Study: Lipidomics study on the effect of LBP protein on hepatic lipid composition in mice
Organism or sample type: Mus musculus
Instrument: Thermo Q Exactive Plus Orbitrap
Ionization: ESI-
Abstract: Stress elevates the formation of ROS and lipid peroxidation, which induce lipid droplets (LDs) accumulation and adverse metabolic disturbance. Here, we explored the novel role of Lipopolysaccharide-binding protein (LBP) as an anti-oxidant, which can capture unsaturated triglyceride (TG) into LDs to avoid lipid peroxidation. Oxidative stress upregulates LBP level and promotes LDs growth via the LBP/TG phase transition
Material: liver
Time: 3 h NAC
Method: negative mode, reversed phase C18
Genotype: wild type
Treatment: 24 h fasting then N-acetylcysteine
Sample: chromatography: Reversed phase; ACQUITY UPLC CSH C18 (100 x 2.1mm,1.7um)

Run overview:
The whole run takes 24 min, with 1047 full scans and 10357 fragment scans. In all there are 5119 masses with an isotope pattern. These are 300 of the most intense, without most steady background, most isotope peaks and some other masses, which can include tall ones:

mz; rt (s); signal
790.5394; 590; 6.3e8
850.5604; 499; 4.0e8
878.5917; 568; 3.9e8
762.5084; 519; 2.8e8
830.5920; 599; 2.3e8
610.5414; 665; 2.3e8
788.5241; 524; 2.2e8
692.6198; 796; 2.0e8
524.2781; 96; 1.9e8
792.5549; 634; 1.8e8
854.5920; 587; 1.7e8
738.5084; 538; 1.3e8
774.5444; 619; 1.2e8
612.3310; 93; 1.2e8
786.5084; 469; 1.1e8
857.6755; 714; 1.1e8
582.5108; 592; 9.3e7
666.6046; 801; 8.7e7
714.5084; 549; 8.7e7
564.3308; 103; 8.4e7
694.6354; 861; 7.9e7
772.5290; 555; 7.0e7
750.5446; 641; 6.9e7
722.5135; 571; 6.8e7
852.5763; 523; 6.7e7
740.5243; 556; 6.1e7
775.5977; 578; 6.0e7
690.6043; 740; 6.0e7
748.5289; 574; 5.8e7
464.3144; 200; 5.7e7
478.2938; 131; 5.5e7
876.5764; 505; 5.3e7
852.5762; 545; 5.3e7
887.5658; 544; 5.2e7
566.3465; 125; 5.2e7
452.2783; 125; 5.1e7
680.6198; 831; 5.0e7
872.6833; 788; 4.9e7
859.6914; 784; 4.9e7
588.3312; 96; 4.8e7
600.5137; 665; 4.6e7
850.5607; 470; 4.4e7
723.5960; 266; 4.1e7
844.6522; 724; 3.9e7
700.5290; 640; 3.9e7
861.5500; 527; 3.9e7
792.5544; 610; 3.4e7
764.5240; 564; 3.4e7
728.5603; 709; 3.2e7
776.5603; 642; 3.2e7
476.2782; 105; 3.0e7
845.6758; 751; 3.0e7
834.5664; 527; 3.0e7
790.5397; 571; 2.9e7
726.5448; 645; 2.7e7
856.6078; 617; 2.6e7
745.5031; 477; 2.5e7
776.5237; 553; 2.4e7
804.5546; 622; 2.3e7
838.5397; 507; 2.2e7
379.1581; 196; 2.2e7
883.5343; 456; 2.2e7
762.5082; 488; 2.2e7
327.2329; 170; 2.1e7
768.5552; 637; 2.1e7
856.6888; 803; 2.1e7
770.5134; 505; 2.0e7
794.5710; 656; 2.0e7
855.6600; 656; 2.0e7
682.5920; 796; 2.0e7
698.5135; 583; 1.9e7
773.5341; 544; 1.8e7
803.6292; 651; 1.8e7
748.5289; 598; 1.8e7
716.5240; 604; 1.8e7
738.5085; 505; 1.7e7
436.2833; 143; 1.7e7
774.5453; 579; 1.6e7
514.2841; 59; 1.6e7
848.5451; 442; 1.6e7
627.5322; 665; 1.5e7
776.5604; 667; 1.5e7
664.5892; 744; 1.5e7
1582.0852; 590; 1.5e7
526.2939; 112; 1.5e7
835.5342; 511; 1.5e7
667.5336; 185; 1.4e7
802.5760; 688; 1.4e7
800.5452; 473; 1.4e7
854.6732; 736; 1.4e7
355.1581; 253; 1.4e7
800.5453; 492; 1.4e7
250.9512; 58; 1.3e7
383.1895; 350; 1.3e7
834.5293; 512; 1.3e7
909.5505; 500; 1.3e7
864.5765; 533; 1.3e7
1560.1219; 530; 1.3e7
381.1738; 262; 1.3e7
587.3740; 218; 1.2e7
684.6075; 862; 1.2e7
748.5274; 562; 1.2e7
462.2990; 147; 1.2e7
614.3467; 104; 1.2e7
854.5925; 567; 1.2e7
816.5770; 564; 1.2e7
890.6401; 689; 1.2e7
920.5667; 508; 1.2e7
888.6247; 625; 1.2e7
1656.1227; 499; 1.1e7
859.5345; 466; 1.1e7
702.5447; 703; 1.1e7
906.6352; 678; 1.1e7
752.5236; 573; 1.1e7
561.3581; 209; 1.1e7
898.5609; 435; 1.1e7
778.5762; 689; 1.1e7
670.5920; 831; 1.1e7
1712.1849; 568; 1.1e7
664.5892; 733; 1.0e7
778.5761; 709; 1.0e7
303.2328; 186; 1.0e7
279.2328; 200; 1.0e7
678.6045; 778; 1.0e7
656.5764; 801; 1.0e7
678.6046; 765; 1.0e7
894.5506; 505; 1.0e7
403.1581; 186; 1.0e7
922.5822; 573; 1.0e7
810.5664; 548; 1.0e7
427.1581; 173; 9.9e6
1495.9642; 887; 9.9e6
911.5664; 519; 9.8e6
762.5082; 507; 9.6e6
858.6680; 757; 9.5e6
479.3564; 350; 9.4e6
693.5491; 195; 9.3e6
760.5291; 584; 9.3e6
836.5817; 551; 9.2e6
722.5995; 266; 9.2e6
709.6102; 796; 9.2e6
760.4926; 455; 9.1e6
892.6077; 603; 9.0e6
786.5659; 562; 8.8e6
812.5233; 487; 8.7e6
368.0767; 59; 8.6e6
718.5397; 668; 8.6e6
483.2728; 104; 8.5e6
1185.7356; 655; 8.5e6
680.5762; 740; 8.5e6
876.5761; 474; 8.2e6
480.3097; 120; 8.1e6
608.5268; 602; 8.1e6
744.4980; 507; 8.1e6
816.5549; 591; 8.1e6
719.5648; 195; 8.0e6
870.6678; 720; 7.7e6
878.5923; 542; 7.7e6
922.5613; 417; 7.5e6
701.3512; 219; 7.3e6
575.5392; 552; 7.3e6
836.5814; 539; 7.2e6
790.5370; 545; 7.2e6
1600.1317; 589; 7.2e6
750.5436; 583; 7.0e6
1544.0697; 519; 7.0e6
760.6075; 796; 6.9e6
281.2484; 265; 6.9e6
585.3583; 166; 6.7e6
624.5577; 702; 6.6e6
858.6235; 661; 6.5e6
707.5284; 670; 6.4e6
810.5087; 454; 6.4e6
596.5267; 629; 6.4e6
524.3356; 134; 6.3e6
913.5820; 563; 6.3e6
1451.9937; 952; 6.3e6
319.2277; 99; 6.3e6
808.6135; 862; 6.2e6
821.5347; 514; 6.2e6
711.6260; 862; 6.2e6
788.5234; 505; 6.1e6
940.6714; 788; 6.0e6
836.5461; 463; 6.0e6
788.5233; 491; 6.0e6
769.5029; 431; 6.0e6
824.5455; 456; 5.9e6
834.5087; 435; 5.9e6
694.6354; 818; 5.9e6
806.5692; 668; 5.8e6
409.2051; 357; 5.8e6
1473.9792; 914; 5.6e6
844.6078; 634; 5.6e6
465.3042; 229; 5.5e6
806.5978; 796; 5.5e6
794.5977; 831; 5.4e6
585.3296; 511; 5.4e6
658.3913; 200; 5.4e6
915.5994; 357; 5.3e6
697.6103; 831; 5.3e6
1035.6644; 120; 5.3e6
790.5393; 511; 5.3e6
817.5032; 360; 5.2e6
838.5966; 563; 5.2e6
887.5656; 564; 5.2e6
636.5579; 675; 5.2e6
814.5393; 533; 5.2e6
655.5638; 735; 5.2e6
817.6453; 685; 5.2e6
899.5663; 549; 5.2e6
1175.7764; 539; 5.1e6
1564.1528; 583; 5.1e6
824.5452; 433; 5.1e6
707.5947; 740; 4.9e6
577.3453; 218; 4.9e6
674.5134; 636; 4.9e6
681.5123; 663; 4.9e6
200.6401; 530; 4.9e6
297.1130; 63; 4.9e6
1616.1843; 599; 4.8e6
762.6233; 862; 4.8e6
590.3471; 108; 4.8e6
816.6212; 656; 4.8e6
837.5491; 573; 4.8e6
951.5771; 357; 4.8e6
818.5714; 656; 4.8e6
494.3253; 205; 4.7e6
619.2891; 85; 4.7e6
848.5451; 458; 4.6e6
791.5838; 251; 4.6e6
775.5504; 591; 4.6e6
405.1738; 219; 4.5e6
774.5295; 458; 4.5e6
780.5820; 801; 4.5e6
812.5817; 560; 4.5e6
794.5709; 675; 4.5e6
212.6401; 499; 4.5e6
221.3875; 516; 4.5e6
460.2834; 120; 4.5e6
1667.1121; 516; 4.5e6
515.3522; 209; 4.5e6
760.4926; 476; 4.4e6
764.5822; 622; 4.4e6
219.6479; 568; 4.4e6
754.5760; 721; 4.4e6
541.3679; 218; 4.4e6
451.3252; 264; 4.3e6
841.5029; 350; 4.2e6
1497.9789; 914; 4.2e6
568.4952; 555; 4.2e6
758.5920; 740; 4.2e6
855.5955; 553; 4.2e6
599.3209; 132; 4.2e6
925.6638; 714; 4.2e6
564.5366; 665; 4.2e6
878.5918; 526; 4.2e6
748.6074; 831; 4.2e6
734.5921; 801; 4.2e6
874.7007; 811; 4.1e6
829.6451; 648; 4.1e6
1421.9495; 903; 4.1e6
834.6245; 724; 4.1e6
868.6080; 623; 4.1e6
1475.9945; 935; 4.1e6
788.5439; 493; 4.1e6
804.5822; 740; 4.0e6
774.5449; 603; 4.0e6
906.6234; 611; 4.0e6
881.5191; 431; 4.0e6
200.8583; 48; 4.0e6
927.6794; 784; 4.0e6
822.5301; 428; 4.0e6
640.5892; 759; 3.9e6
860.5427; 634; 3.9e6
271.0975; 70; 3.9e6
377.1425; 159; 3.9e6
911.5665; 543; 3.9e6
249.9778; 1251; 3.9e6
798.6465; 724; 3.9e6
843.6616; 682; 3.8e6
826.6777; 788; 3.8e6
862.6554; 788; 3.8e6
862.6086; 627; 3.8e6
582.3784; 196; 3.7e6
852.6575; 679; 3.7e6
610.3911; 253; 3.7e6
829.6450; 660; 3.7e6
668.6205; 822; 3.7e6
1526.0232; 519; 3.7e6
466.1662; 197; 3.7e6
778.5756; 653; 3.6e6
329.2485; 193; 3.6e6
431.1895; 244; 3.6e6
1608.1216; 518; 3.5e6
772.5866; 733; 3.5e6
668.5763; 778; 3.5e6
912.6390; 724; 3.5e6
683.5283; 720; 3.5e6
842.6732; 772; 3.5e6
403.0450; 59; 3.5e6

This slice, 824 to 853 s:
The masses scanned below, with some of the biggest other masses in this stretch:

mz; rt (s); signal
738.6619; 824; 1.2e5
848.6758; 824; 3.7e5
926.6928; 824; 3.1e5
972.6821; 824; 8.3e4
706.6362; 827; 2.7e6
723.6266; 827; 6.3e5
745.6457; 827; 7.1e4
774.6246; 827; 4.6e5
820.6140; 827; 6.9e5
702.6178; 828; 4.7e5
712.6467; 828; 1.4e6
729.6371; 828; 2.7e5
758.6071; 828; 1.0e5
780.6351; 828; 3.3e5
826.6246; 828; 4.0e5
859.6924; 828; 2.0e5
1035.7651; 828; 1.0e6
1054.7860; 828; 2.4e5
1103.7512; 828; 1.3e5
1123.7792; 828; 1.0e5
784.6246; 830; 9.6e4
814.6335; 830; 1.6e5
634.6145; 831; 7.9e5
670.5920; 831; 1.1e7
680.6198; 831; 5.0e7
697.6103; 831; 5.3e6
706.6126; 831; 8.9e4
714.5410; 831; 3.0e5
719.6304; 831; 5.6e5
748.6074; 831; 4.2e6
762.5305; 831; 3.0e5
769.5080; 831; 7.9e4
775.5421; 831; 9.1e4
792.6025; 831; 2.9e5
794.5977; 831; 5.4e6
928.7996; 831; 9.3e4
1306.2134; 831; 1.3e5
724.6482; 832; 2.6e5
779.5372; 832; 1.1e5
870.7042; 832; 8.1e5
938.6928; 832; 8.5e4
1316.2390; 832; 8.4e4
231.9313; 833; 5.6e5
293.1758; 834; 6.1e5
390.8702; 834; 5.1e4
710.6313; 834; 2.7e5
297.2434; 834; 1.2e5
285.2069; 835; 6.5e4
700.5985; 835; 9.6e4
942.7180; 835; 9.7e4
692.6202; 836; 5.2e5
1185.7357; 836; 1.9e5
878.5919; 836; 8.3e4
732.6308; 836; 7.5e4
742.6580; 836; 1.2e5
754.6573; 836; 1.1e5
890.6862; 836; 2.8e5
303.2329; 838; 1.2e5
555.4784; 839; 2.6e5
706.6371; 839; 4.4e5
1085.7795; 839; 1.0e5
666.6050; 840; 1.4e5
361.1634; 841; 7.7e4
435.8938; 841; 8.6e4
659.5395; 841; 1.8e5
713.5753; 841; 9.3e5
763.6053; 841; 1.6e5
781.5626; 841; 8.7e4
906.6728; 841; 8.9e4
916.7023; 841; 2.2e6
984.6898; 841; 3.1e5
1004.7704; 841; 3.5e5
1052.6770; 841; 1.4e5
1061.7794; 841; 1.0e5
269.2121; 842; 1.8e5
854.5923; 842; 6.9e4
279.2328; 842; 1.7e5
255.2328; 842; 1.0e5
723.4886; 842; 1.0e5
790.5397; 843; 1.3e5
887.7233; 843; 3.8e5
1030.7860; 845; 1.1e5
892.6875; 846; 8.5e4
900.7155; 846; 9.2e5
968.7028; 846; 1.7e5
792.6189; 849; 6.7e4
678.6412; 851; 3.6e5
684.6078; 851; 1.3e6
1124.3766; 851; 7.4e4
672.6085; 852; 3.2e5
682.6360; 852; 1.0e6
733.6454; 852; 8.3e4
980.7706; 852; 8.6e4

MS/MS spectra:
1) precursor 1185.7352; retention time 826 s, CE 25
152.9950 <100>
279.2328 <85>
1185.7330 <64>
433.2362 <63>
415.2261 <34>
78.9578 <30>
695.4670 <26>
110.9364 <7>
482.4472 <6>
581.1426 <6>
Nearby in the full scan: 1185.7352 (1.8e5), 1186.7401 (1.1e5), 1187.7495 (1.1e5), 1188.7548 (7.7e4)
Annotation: Fragments: 433.2362 C21H38O7P-, 415.2261 C21H36O6P-, 279.2328 C18H31O2-, 152.9950 C3H6O5P-. Ion C63H111O16P2-, likely [M-H]- of C63H112O16P2; structure open. Likely class: Glycerophospholipids.
Candidates for C63H112O16P2 [M-H]-, with the chance of each:
  CCCCCC=CCC=CCCCCCCCC(=O)OCC(O)COP(=O)(O)OCC(O)COP(=O)(O)OCC(COC(=O)CCCCCCCC=CCC=CCCCCC)OC(=O)CCCCCCCC=CCC=CCCCCC 0.43
  1,2,2'-trilinoleoyl-,1'-monolysocardiolipin, CCCCCC=CCC=CCCCCCCCC(=O)OCC(COP(=O)(O)OCC(O)COP(=O)(O)OCC(CO)OC(=O)CCCCCCCC=CCC=CCCCCC)OC(=O)CCCCCCCC=CCC=CCCCCC 0.15
  something else 0.42

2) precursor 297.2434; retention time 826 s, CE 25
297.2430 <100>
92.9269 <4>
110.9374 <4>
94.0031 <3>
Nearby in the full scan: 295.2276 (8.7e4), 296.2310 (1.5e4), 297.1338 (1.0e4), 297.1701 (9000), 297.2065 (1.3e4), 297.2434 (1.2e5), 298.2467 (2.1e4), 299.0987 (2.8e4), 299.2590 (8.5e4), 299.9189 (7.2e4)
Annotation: Tentative composition C18H33O3-.

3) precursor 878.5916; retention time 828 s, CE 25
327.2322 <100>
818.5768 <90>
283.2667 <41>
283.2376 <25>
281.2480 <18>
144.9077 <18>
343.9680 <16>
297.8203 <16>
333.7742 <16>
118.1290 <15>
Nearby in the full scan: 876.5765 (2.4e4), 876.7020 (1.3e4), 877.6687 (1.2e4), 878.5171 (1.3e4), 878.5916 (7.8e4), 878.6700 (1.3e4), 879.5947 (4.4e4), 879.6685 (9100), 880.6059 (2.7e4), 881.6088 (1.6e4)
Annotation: Ion formula C49H85NO10P-; adduct and structure open. This scan alone may not settle the call.

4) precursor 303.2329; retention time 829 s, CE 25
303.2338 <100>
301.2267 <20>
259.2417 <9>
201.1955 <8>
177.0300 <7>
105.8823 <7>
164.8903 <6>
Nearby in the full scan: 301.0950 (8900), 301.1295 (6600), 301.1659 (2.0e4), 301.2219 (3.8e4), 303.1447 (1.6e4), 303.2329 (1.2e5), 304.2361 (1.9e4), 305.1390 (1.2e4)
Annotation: Tentative composition C20H31O2-. This scan alone may not settle the call.

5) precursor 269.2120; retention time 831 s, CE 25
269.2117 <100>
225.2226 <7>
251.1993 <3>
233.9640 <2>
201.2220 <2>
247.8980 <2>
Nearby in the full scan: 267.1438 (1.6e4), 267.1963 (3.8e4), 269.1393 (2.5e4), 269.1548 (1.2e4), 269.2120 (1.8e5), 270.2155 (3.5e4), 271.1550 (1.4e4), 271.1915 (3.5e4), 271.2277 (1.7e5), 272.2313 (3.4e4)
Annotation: Tentative composition C16H29O3-.

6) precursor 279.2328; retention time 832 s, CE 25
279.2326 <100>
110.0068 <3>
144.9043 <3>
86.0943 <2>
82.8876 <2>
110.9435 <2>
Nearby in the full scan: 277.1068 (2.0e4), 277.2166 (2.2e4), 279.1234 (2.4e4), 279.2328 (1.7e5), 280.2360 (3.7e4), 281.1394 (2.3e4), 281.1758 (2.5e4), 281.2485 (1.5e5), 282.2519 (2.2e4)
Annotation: Tentative composition C18H31O2-. This scan alone may not settle the call.

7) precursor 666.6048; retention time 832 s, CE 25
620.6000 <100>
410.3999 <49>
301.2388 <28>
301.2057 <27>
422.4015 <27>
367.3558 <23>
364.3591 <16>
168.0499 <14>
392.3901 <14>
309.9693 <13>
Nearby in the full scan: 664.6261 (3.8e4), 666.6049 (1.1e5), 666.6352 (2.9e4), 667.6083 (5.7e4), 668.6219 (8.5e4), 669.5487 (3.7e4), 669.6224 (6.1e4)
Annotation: Ion formula C41H80NO5-; adduct and structure open.

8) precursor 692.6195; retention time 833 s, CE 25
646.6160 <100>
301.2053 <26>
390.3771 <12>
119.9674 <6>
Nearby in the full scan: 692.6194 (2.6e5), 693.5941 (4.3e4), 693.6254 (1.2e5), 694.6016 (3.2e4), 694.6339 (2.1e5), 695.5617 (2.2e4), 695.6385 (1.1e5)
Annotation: Ion formula C43H82NO5-; adduct and structure open.

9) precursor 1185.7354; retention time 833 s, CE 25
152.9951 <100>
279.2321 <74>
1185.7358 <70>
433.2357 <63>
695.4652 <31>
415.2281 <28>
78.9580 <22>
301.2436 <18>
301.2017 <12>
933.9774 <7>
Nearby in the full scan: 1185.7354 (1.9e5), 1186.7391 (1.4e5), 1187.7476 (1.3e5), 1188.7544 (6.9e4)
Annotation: Ion C63H111O16P2-, likely [M-H]- of C63H112O16P2; structure open. Likely class: Glycerophospholipids.
Candidates for C63H112O16P2 [M-H]-, with the chance of each:
  CCCCCC=CCC=CCCCCCCCC(=O)OCC(O)COP(=O)(O)OCC(O)COP(=O)(O)OCC(COC(=O)CCCCCCCC=CCC=CCCCCC)OC(=O)CCCCCCCC=CCC=CCCCCC 0.43
  1,2,2'-trilinoleoyl-,1'-monolysocardiolipin, CCCCCC=CCC=CCCCCCCCC(=O)OCC(COP(=O)(O)OCC(O)COP(=O)(O)OCC(CO)OC(=O)CCCCCCCC=CCC=CCCCCC)OC(=O)CCCCCCCC=CCC=CCCCCC 0.15
  something else 0.42

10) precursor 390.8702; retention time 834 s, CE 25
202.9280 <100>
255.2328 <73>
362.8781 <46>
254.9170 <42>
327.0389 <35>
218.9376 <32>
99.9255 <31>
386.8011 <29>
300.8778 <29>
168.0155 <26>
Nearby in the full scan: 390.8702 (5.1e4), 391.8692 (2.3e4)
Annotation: Likely inorganic or metal-containing ion.

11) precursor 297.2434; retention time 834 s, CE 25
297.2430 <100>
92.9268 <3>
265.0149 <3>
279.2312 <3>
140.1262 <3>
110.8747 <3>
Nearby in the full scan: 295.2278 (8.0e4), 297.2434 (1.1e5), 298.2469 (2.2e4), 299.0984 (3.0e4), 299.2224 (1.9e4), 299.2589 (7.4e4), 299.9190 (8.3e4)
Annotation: Tentative composition C18H33O3-.

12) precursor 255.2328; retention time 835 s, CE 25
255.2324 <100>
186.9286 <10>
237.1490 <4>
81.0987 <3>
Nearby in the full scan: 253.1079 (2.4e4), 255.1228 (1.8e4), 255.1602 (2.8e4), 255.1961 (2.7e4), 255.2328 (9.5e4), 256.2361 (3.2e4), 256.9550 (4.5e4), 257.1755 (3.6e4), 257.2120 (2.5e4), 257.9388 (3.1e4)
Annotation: Tentative composition C16H31O2-. May be an in-source fragment.

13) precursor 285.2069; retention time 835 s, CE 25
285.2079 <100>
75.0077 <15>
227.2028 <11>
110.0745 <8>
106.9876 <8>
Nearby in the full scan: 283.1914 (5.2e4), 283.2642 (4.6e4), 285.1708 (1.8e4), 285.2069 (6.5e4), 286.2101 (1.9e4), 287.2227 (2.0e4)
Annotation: Ion formula C16H29O4-; adduct and structure open. This scan alone may not settle the call.

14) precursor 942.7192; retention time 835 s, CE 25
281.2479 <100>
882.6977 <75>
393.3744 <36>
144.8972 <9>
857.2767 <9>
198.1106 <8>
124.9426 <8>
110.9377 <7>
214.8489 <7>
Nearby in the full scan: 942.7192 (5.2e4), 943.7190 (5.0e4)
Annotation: Level 3: PC 18:1_26:1 | C52H100NO8P | [M+HCOO]-. Chain lengths come from the fragments; sn-positions and double-bond positions are open.

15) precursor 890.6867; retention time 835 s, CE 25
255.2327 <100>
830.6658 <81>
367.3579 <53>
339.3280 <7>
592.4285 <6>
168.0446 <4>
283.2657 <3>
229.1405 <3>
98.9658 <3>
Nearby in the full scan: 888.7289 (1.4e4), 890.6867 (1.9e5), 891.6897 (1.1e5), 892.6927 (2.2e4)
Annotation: Lipid: PC 16:0_24:0 (C48H96NO8P, [M+HCOO]-). The spectrum gives chain length, not branching or attachment site.

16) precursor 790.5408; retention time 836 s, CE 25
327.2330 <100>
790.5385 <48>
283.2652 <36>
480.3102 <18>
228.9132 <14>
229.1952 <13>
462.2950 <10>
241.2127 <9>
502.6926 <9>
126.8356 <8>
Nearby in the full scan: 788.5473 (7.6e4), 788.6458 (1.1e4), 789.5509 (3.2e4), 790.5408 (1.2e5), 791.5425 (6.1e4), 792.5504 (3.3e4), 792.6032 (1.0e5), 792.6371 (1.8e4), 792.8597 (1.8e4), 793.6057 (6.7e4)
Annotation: Peaks explained: 327.2330 C22H31O2-, 229.1952 C17H25-. Ion C45H77NO8P-, likely [M-H]- of C45H78NO8P; structure open. Likely class: Glycerophospholipids.

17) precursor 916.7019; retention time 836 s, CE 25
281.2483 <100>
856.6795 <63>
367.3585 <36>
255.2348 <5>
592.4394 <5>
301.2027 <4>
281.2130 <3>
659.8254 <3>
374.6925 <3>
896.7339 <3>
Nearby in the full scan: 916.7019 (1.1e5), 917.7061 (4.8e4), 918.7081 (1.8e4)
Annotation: Assigned ions: 856.6795 C49H95NO8P-, 367.3585 C24H47O2-, 281.2483 C18H33O2-. [M+HCOO]- of PC 18:1_24:0, C50H98NO8P (rule-based lipid annotation). Chain lengths come from the fragments; sn-positions and double-bond positions are open.

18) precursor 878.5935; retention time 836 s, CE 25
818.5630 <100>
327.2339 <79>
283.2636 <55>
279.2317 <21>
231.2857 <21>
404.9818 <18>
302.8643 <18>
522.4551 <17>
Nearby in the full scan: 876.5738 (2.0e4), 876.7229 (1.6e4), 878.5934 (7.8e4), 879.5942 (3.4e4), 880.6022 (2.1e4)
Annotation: Ion formula C49H85NO10P-; adduct and structure open.

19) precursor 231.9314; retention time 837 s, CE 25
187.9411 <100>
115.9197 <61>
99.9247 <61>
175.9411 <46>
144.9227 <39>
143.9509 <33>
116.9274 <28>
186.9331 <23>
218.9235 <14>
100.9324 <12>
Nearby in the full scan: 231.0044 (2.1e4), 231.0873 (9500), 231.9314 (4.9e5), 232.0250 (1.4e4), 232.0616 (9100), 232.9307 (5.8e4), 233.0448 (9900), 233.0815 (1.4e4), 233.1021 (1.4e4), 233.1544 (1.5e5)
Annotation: Likely inorganic or metal-containing ion.

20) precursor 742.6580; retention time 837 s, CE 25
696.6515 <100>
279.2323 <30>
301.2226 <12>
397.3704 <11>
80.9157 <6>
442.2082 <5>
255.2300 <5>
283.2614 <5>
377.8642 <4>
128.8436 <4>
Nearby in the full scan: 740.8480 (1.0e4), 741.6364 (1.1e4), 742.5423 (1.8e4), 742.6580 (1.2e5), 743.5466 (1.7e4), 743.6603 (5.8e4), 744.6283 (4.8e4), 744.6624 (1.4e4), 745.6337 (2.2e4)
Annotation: Fragments: 696.6515 C43H86NO5-, 279.2323 C18H31O2-. Ion formula C44H88NO7-; adduct and structure open. Likely class: Sphingolipids.

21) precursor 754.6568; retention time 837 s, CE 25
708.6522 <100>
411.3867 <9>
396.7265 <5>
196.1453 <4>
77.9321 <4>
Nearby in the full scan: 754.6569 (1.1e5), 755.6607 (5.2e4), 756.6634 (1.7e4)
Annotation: Ion formula C45H88NO7-; adduct and structure open. Likely class: Sphingolipids.

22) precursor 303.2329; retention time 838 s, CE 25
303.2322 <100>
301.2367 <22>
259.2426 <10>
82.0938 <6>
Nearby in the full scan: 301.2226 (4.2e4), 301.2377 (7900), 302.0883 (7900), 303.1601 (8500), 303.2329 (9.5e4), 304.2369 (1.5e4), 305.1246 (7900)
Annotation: Ion formula C20H31O2-; adduct and structure open. This scan alone may not settle the call.

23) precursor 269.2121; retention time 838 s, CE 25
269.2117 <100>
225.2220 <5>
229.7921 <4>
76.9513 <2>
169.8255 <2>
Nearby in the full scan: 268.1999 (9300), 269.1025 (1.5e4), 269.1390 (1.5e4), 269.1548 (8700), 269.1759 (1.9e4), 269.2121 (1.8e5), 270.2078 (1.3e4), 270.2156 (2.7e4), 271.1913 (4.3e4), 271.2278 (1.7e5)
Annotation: Tentative composition C16H29O3-.

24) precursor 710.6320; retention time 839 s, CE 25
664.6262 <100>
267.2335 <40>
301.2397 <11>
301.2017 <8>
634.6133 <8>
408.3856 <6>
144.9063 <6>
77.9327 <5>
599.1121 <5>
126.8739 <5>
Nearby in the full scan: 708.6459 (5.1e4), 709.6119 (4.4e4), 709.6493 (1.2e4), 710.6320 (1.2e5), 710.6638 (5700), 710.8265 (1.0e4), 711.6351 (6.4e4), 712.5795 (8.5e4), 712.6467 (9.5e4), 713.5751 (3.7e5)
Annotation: Ion formula C43H84NO6-; adduct and structure open. Likely class: Sphingolipids.

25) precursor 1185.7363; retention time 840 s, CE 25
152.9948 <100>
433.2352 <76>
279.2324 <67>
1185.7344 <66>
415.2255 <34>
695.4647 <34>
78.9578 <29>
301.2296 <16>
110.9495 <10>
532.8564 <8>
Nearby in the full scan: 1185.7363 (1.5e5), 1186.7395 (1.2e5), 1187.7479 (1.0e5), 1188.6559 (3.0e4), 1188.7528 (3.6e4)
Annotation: Ion C63H111O16P2-, likely [M-H]- of C63H112O16P2; structure open. Likely class: Glycerophospholipids.
Candidates for C63H112O16P2 [M-H]-, with the chance of each:
  CCCCCC=CCC=CCCCCCCCC(=O)OCC(O)COP(=O)(O)OCC(O)COP(=O)(O)OCC(COC(=O)CCCCCCCC=CCC=CCCCCC)OC(=O)CCCCCCCC=CCC=CCCCCC 0.43
  1,2,2'-trilinoleoyl-,1'-monolysocardiolipin, CCCCCC=CCC=CCCCCCCCC(=O)OCC(COP(=O)(O)OCC(O)COP(=O)(O)OCC(CO)OC(=O)CCCCCCCC=CCC=CCCCCC)OC(=O)CCCCCCCC=CCC=CCCCCC 0.15
  something else 0.42

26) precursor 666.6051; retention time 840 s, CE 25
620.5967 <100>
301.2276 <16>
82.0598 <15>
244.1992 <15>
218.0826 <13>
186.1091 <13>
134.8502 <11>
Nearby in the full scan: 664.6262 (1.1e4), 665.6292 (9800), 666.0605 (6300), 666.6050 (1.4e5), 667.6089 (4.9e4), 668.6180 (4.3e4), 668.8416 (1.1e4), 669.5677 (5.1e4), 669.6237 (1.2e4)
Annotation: Tentative composition C41H80NO5-. Likely class: Sphingolipids.

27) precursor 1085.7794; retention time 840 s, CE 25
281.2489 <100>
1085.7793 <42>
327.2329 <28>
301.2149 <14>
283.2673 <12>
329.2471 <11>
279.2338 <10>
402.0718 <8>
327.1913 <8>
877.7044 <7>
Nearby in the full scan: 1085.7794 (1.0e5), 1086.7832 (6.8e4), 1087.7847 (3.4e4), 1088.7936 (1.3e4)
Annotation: Ion C64H110O11P-, likely [M-H]- of C64H111O11P; structure open. Likely class: Glycerophospholipids. This scan alone may not settle the call.

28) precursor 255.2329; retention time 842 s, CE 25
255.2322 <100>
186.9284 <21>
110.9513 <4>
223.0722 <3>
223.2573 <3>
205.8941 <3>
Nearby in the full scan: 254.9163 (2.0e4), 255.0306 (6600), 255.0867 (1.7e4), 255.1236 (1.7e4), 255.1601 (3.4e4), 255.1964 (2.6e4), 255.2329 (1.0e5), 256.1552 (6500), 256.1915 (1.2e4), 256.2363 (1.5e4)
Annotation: Tentative composition C16H31O2-. May be an in-source fragment. The spectrum may be mixed.

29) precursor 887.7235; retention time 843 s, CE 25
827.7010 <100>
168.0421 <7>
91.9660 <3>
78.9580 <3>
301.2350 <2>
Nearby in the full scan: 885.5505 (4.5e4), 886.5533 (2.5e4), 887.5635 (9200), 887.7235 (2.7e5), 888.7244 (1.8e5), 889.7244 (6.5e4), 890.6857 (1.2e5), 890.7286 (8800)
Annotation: Fragments: 827.7010 C48H96N2O6P-, 168.0421 C4H11NO4P-. sphingomyelin; SM 44:1;O2; C49H99N2O6P; [M+HCOO]-.

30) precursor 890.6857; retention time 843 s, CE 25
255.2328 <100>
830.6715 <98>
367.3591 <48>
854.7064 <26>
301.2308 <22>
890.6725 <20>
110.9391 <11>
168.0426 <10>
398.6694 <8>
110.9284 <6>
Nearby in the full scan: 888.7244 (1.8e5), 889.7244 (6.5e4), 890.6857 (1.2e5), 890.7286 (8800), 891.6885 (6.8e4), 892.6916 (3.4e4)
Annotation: Ion formula C49H97NO10P-; adduct and structure open.

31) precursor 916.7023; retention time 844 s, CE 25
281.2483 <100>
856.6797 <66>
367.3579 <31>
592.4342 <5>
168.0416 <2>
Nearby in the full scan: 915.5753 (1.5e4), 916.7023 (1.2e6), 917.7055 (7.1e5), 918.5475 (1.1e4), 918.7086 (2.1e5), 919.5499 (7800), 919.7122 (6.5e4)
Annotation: Lipid: PC 18:1_24:0 (C50H98NO8P, [M+HCOO]-).

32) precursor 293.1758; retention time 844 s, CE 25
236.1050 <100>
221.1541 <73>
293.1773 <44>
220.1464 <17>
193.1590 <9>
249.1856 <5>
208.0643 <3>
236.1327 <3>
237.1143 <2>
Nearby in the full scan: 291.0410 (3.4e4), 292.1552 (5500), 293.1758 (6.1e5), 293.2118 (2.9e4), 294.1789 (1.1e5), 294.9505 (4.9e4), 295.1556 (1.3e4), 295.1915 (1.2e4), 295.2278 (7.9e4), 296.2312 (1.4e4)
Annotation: Ion formula C17H25O4-; adduct and structure open.

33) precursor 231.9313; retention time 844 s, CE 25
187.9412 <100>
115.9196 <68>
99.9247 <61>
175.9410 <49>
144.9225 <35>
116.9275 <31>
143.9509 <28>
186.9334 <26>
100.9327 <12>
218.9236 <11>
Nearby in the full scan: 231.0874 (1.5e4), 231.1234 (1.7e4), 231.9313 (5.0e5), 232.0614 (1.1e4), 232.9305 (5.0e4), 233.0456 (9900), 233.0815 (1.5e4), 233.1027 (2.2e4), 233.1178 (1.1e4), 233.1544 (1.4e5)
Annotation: Likely inorganic or metal-containing ion.

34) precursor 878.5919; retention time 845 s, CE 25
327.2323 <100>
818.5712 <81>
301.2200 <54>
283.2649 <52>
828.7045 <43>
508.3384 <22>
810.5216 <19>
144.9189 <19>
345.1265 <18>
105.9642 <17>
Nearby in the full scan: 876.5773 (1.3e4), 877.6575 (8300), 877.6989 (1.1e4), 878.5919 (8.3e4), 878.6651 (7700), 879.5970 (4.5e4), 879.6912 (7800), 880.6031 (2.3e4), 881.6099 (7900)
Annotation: PC 18:0_22:6, C48H84NO8P, [M+HCOO]-; phosphatidylcholine by its class-specific fragments. Chain lengths come from the fragments; sn-positions and double-bond positions are open.

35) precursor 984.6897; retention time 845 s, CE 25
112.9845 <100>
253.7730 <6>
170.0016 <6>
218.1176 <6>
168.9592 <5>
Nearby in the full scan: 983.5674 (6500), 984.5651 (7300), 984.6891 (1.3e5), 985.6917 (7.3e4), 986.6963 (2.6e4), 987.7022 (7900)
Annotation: Elutes with scan 17, and together they fit one molecule, C50H98NO8P, as [M+HCOO]- there and [M+HCOO+HCOONa]- here. So this ion is probably C52H100NNaO12P-.

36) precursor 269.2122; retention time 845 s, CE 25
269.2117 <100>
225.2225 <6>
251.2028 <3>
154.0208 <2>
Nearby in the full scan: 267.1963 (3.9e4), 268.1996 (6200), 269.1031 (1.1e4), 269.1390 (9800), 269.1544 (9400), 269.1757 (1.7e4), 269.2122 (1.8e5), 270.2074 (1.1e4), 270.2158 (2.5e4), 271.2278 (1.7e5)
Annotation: Ion formula C16H29O3-; adduct and structure open. This scan alone may not settle the call.

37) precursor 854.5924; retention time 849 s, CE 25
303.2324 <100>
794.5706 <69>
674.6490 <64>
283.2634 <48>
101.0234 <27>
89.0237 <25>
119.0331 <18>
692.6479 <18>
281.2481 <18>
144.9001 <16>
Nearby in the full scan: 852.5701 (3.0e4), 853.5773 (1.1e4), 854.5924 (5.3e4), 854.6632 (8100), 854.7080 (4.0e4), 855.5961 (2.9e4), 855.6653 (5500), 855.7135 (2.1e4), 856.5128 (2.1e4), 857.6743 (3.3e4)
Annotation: Fragments are those of a phosphatidylcholine. Mass fits PC 18:0_20:4, C46H84NO8P, as [M+HCOO]-. Chain lengths come from the fragments; sn-positions and double-bond positions are open.

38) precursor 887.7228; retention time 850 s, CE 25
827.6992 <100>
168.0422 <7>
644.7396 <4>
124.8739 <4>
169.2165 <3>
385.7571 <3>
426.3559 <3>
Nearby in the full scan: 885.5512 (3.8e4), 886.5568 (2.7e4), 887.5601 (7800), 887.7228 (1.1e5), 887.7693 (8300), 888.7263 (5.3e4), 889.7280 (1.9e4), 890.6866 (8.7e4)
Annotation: Peaks explained: 827.6992 C48H96N2O6P-, 168.0422 C4H11NO4P-. [M+HCOO]- of SM 44:1;O2, C49H99N2O6P (rule-based lipid annotation).

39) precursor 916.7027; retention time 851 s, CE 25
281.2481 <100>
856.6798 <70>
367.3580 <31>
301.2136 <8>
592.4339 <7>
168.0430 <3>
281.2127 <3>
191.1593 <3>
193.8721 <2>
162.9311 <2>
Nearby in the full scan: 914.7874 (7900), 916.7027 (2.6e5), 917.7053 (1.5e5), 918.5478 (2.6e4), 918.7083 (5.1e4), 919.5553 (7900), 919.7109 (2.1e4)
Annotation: Fragment formulas: 856.6798 C49H95NO8P-, 281.2481 C18H33O2-. [M+HCOO]- of PC 18:1_24:0, C50H98NO8P (rule-based lipid annotation). Chain lengths come from the fragments; sn-positions and double-bond positions are open.

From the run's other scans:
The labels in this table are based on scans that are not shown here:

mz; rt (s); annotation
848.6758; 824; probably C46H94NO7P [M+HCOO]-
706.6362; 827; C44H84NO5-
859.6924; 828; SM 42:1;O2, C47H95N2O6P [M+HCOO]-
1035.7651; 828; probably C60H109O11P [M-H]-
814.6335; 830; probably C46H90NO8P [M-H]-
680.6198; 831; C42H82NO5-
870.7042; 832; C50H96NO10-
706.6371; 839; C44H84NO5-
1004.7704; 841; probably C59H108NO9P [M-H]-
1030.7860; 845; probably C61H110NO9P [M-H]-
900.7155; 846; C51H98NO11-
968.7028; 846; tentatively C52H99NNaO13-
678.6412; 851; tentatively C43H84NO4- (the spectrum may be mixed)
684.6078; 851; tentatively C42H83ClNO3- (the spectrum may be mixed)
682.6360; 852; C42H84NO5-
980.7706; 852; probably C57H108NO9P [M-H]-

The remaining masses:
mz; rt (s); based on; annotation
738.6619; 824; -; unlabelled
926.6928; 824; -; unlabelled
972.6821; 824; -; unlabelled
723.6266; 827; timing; probably [M+NO3]- of the molecule that gives 706.6362 (C43H83NO3)
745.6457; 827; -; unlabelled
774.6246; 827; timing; probably [M+HCOO+HCOONa]- of the molecule that gives 706.6362 (C43H83NO3)
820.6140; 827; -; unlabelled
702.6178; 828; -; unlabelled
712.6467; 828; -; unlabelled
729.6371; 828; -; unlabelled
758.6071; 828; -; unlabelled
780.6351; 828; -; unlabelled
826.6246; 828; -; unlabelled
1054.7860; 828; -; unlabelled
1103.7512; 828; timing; probably [M-H+HCOONa]- of the molecule that gives 1035.7651 (C60H109O11P)
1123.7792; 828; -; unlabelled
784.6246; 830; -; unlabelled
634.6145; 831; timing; probably [M-H]- of the molecule that gives 680.6198 (C41H81NO3)
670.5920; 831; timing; probably [M+Cl]- of the molecule that gives 680.6198 (C41H81NO3)
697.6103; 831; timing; probably [M+NO3]- of the molecule that gives 680.6198 (C41H81NO3)
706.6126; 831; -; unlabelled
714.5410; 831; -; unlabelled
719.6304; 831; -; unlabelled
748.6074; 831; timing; probably [M+HCOO+HCOONa]- of the molecule that gives 680.6198 (C41H81NO3)
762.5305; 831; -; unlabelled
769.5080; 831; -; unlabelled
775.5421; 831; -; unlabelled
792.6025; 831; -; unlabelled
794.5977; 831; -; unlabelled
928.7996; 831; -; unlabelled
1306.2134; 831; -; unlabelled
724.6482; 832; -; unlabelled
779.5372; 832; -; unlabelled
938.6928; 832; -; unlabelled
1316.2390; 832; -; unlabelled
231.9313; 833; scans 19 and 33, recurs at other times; probably an inorganic or metal-containing ion (perhaps background, or a peak's tail)
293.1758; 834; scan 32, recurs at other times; C17H25O4- (perhaps background, or a peak's tail)
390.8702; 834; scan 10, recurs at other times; probably an inorganic or metal-containing ion (perhaps background, or a peak's tail)
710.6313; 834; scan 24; C43H84NO6-
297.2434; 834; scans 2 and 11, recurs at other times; tentatively C18H33O3- (perhaps background, or a peak's tail)
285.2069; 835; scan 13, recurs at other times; probably C16H29O4- (perhaps background, or a peak's tail)
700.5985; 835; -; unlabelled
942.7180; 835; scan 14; PC 18:1_26:1, C52H100NO8P [M+HCOO]-
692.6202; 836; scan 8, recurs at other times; probably C43H82NO5- (perhaps background, or a peak's tail)
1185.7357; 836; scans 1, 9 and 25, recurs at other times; probably C63H112O16P2 [M-H]- (perhaps background, or a peak's tail)
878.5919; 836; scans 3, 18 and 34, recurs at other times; PC 18:0_22:6, C48H84NO8P [M+HCOO]- (perhaps background, or a peak's tail)
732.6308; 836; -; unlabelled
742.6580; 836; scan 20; C44H88NO7-
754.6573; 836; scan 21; C45H88NO7-
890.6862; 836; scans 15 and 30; PC 16:0_24:0, C48H96NO8P [M+HCOO]-
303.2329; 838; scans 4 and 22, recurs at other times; tentatively C20H31O2- (perhaps background, or a peak's tail)
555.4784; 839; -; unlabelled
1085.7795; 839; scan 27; probably C64H111O11P [M-H]-
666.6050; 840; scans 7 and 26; probably C41H80NO5-
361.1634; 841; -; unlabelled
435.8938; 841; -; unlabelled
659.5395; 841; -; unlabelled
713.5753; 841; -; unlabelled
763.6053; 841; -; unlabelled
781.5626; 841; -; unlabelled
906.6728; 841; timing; probably [M+Cl]- of the molecule that gives 916.7023 (PC 18:1_24:0)
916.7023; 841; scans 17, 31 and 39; PC 18:1_24:0, C50H98NO8P [M+HCOO]-
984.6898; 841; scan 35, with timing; probably [M+HCOO+HCOONa]- of the molecule that gives 916.7023 (PC 18:1_24:0)
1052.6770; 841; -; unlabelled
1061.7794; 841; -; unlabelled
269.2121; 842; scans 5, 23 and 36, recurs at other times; tentatively C16H29O3- (perhaps background, or a peak's tail)
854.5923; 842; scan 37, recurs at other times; PC 18:0_20:4, C46H84NO8P [M+HCOO]- (perhaps background, or a peak's tail)
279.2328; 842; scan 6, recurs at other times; tentatively C18H31O2- (perhaps background, or a peak's tail)
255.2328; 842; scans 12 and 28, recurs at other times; tentatively C16H31O2- (perhaps background, or a peak's tail)
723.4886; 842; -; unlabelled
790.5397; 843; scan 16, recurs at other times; probably C45H78NO8P [M-H]- (perhaps background, or a peak's tail)
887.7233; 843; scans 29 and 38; SM 44:1;O2, C49H99N2O6P [M+HCOO]-
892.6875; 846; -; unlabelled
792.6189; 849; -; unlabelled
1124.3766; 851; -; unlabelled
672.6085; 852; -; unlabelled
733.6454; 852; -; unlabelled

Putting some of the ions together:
- At 827 s, 3 masses probably come from one molecule, C43H83NO3: 706.6362 [M+HCOO]-, 723.6266 [M+NO3]- and 774.6246 [M+HCOO+HCOONa]-.
- At 828 s, 2 masses probably come from one molecule, C60H109O11P: 1035.7651 [M-H]- and 1103.7512 [M-H+HCOONa]-.
- At 831 s, 5 masses probably come from one molecule, C41H81NO3: 680.6198 [M+HCOO]-, 634.6145 [M-H]-, 670.5920 [M+Cl]-, 697.6103 [M+NO3]- and 748.6074 [M+HCOO+HCOONa]-.
- At 841 s, 3 masses probably come from one molecule, PC 18:1_24:0 (C50H98NO8P): 916.7023 [M+HCOO]-, 906.6728 [M+Cl]- and 984.6898 [M+HCOO+HCOONa]-.